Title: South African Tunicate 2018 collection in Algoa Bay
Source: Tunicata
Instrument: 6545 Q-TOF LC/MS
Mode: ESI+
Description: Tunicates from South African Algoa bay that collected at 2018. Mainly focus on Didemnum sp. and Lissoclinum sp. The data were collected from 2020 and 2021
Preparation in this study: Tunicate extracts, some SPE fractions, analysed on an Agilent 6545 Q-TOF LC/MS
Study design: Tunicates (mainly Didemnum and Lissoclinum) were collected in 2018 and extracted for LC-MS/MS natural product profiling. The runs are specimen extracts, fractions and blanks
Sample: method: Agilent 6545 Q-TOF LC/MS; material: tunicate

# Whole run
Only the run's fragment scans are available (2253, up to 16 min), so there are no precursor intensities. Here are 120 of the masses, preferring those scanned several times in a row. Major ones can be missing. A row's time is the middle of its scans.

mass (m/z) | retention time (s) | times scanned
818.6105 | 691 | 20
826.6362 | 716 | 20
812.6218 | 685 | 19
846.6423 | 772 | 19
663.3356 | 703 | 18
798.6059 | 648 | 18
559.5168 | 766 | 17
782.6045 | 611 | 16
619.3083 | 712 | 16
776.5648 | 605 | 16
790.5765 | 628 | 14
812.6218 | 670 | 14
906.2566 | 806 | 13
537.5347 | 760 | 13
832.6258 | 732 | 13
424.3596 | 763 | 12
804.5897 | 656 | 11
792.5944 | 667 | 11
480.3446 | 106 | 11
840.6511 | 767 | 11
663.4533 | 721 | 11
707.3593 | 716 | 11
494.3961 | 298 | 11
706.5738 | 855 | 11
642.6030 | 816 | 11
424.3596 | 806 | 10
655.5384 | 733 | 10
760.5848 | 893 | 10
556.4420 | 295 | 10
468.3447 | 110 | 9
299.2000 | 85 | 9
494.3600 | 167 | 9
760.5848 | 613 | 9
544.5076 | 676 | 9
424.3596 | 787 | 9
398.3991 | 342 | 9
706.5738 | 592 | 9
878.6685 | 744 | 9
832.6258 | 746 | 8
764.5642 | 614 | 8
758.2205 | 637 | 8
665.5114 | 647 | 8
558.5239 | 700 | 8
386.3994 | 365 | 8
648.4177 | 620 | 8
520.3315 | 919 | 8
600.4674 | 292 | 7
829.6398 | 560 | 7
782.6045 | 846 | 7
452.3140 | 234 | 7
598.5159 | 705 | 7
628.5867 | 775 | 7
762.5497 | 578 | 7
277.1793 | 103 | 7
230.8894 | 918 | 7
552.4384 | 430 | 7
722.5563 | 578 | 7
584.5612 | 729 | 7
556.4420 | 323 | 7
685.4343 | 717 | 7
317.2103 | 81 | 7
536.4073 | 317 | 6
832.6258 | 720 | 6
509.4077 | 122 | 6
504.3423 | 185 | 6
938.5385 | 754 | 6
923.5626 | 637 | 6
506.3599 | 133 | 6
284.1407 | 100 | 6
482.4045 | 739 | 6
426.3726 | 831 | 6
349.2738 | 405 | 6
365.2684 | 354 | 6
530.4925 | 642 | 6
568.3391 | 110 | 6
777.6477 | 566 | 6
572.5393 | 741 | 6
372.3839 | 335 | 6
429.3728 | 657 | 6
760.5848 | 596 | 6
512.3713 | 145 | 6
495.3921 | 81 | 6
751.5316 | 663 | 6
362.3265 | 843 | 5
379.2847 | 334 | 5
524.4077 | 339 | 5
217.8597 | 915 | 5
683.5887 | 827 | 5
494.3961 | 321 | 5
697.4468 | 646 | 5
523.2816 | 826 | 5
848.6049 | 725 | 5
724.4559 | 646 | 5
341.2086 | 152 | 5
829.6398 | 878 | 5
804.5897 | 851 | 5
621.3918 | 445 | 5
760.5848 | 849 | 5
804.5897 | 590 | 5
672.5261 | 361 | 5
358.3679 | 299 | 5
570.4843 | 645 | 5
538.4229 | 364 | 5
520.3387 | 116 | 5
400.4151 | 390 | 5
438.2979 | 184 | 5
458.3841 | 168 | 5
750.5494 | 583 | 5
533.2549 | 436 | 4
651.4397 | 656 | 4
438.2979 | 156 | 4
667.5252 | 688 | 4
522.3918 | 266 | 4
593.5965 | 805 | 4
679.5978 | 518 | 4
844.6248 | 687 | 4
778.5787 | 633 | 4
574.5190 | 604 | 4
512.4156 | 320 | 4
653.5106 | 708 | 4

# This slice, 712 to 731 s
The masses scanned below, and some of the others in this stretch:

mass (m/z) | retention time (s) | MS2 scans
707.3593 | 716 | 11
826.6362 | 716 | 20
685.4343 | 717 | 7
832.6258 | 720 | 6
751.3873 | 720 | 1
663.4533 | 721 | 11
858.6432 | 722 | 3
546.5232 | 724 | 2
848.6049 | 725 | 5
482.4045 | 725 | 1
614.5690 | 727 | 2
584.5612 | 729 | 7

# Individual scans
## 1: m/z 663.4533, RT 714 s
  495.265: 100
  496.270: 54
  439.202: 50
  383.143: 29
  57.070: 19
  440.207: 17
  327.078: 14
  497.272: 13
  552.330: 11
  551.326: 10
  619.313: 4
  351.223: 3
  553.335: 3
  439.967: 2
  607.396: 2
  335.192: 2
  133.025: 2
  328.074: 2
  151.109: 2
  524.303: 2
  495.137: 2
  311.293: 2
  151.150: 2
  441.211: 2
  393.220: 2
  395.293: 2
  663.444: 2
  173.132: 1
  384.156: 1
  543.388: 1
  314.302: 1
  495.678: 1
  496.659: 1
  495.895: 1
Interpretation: Tentative: Tris(2,4-di-tert-butylphenyl)phosphate (C42H63O4P, [M+H]+), c1cc(OP(=O)(Oc2ccc(C(C)(C)C)cc2C(C)(C)C)Oc2ccc(C(C)(C)C)cc2C(C)(C)C)c(C(C)(C)C)cc1C(C)(C)C, or a close isomer. Belongs to Organic acids and derivatives / Organic phosphoric acids and derivatives.
Annotated peaks: 439.202 = C26H32O4P+; 495.265 = C30H40O4P+; 496.270 = C30H41O4P+•; 551.326 = C34H48O4P+; 663.444 = C42H64O4P+ (precursor)

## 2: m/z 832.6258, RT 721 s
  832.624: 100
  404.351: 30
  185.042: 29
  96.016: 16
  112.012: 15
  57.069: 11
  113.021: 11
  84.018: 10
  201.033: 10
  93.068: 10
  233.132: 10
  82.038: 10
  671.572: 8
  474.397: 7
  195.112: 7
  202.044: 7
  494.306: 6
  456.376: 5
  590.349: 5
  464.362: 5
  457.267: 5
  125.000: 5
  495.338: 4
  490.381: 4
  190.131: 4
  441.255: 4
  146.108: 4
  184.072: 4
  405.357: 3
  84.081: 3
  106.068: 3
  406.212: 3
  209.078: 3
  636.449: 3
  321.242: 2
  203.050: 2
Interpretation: Probably HexCer 41:3;O3, C47H87NO9, as [M+Na]+. A better scan would help confirm this. Estimated probability 0.79.
Annotated peaks: 57.069 = C4H9+; 84.081 = C5H10N+; 113.021 = C3H6NaO3+; 146.108 = C11H14+•; 185.042 = C6H10NaO5+; 209.078 = C9H14NaO4+; 233.132 = C18H17+; 321.242 = C20H33O3+; 456.376 = C34H48+•; 457.267 = C23H39NO8+•; 494.306 = C25H45NNaO7+; 636.449 = C36H62NO8+; 832.624 = C47H87NNaO9+ (precursor)

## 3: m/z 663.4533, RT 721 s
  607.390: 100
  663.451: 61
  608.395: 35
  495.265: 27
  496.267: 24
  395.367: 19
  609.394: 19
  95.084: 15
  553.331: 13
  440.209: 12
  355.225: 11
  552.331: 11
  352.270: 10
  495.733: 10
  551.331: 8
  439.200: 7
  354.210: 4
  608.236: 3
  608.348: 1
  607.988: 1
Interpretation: Composition C42H64O4P+; not identified further. A better scan would help confirm this. Estimated probability 0.98.
Annotated peaks: 395.367 = C29H47+; 439.200 = C26H32O4P+; 440.209 = C26H33O4P+•; 495.265 = C30H40O4P+; 607.390 = C38H56O4P+ loss of C4H8; 663.451 = C42H64O4P+ (precursor)

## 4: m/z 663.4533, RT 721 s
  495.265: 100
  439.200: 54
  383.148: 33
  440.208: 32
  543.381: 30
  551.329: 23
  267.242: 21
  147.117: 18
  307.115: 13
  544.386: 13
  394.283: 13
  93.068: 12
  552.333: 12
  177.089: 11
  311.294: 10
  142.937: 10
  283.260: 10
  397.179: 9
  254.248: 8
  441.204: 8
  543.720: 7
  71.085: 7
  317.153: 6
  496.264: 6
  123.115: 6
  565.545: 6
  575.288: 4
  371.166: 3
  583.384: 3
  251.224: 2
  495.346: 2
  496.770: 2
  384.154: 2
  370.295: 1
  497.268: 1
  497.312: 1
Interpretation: Ion C42H64O4P+, likely [M+H]+ of C42H63O4P; structure open. Estimated probability 0.80.
Annotated peaks: 71.085 = C5H11+; 123.115 = C9H15+; 439.200 = C26H32O4P+; 440.208 = C26H33O4P+•; 495.265 = C30H40O4P+; 551.329 = C34H48O4P+; 552.333 = C34H49O4P+•
Structure candidates for C42H63O4P [M+H]+, most likely first: Tris(2,4-di-tert-butylphenyl)phosphate, CC(C)(C)c1ccc(OP(=O)(Oc2ccc(C(C)(C)C)cc2C(C)(C)C)Oc2ccc(C(C)(C)C)cc2C(C)(C)C)c(C(C)(C)C)c1 0.15; tris(2,3-ditert-butylphenyl) phosphate, CC(C)(C)c1cccc(OP(=O)(Oc2cccc(C(C)(C)C)c2C(C)(C)C)Oc2cccc(C(C)(C)C)c2C(C)(C)C)c1C(C)(C)C 0.05; tris(2,6-ditert-butylphenyl) phosphate, CC(C)(C)c1cccc(C(C)(C)C)c1OP(=O)(Oc1c(C(C)(C)C)cccc1C(C)(C)C)Oc1c(C(C)(C)C)cccc1C(C)(C)C 0.04; something else 0.76

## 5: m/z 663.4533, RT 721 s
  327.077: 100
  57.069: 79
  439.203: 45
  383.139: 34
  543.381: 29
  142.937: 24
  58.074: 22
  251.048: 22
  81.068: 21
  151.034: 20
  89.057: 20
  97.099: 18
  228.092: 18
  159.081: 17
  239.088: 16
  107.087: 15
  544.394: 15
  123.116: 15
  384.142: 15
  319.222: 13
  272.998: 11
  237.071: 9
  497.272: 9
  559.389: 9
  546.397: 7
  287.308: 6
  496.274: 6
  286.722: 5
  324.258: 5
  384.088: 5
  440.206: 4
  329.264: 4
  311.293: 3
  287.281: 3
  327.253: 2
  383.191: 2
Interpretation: Ion C42H64O4P+, likely [M+H]+ of C42H63O4P; structure open. Estimated probability 0.70. Class: Organic phosphoric acids and derivatives.
Annotated peaks: 57.069 = C4H9+; 123.116 = C9H15+; 228.092 = C18H12+•; 327.077 = C18H16O4P+; 383.139 = C22H24O4P+; 439.203 = C26H32O4P+

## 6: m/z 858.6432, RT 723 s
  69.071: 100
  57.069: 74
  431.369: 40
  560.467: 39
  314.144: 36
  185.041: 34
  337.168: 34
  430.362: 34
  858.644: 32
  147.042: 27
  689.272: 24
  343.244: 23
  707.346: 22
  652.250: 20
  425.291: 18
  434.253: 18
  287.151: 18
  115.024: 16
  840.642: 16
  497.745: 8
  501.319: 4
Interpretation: Small ions: 69.071 C5H9+, 57.069 C4H9+. No formula scored well. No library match.

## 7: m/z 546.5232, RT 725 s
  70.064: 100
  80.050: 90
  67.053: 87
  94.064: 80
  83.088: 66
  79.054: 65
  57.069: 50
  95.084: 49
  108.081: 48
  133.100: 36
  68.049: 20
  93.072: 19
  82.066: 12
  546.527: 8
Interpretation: A weak lead: Cer 36:2;O2, C36H69NO3, [M+H-H2O]+. A better scan would help confirm this. Estimated probability 0.60.
Annotated peaks: 57.069 = C4H9+; 67.053 = C5H7+; 68.049 = C4H6N+; 70.064 = C4H8N+; 79.054 = C6H7+; 80.050 = C5H6N+; 133.100 = C10H13+; 546.527 = C36H68NO2+ (precursor)

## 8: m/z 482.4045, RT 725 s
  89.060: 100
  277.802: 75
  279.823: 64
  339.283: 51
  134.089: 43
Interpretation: Composition C25H56NO7+; not identified further. A better scan would help confirm this. Much of the strong signal is not assigned to this ion.

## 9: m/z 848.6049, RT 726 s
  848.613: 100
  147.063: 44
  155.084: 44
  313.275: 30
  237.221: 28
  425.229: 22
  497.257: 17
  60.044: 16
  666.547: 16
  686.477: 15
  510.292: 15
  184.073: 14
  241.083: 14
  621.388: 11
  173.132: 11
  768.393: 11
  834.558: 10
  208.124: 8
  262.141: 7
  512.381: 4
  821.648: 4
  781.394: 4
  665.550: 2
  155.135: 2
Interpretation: Appears at about the same time as scan 2, and together they fit one molecule, C47H87NO9, as [M+Na]+ there and [M+K]+ here. From this scan alone: Small ions: 173.132 C13H17+, 60.044 C2H6NO+. No formula scored well. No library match.

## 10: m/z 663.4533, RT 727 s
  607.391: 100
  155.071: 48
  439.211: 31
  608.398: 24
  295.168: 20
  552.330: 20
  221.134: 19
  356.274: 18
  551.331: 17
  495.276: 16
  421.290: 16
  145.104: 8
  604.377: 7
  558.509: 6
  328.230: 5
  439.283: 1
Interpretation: Ion C42H64O4P+, likely [M+H]+ of C42H63O4P; structure open.

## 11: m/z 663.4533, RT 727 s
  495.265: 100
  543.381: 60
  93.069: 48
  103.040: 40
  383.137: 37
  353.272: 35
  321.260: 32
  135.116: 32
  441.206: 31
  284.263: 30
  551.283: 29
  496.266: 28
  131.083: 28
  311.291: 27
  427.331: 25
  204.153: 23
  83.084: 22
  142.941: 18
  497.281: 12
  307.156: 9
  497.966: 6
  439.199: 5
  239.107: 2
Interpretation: Composition C42H64O4P+; not identified further. A better scan would help confirm this.

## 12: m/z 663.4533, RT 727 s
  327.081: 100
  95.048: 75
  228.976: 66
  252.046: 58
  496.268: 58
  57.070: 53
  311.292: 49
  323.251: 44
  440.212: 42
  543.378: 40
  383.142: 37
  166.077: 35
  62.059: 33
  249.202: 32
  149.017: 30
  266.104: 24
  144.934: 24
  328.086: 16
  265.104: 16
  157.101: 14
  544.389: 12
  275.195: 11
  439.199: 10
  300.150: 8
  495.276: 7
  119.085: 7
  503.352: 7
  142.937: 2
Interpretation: Composition C42H64O4P+; not identified further. A better scan would help confirm this.

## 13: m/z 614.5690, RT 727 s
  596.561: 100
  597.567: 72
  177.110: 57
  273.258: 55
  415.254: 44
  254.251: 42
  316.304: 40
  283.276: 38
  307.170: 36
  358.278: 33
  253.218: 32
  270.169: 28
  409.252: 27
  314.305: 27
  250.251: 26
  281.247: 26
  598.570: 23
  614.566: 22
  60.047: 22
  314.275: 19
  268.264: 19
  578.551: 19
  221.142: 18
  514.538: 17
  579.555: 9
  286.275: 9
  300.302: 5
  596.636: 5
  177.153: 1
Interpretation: A weak lead: Cer 37:0;O4, C37H75NO5, [M+H]+.

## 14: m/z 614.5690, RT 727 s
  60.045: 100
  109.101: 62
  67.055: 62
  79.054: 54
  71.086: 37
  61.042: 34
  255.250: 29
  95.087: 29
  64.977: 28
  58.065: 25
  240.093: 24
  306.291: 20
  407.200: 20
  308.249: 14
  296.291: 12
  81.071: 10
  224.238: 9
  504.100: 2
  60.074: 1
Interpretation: A weak lead: Cer 37:0;O4, C37H75NO5, [M+H]+. A better scan would help confirm this. Estimated probability 0.64.
Annotated peaks: 58.065 = C3H8N+; 60.045 = C2H6NO+; 67.055 = C5H7+; 71.086 = C5H11+; 79.054 = C6H7+; 109.101 = C8H13+; 224.238 = C15H30N+

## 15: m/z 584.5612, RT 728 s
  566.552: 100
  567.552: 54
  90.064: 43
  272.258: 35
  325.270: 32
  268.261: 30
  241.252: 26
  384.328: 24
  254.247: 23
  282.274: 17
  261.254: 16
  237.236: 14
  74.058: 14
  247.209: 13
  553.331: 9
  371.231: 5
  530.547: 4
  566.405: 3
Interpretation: Ion C36H74NO4+, likely [M+H]+ of C36H73NO4; structure open. Much of the strong signal is not assigned to this ion.

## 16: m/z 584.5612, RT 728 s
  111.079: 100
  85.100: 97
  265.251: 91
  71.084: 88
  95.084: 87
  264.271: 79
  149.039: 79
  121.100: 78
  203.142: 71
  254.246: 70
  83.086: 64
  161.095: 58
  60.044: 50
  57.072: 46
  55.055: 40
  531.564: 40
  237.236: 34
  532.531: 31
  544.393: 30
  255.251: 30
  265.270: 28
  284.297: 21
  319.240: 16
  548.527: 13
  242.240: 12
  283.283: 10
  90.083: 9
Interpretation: Ion formula probably C36H74NO4+.

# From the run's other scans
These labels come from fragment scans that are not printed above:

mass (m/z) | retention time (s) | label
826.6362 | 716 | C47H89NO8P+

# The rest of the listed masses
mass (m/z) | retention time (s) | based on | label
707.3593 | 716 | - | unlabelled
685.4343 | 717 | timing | probably [M+Na]+ of the molecule that gives 663.4533 (tentatively Tris(2,4-di-tert-butylphenyl)phosphate or an isomer), usually a lab contaminant
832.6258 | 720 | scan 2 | likely HexCer 41:3;O3, C47H87NO9 [M+Na]+
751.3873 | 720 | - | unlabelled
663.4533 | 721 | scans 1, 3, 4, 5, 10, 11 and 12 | tentatively Tris(2,4-di-tert-butylphenyl)phosphate or an isomer, C42H63O4P [M+H]+, usually a lab contaminant
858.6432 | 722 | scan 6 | unlabelled
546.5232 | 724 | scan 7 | tentatively Cer 36:2;O2, C36H69NO3 [M+H-H2O]+
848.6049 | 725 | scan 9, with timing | probably [M+K]+ of the molecule that gives 832.6258 (likely HexCer 41:3;O3)
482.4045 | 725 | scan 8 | probably C25H56NO7+ (the spectrum may be mixed)
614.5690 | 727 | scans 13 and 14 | tentatively Cer 37:0;O4, C37H75NO5 [M+H]+
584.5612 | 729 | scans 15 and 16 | probably C36H73NO4 [M+H]+ (the spectrum may be mixed)

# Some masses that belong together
- At 720 s, 2 masses probably come from one molecule, likely HexCer 41:3;O3 (C47H87NO9): 832.6258 [M+Na]+ and 848.6049 [M+K]+.
- At 721 s, 2 masses probably come from one molecule, tentatively Tris(2,4-di-tert-butylphenyl)phosphate or an isomer (C42H63O4P), usually a lab contaminant: 663.4533 [M+H]+ and 685.4343 [M+Na]+.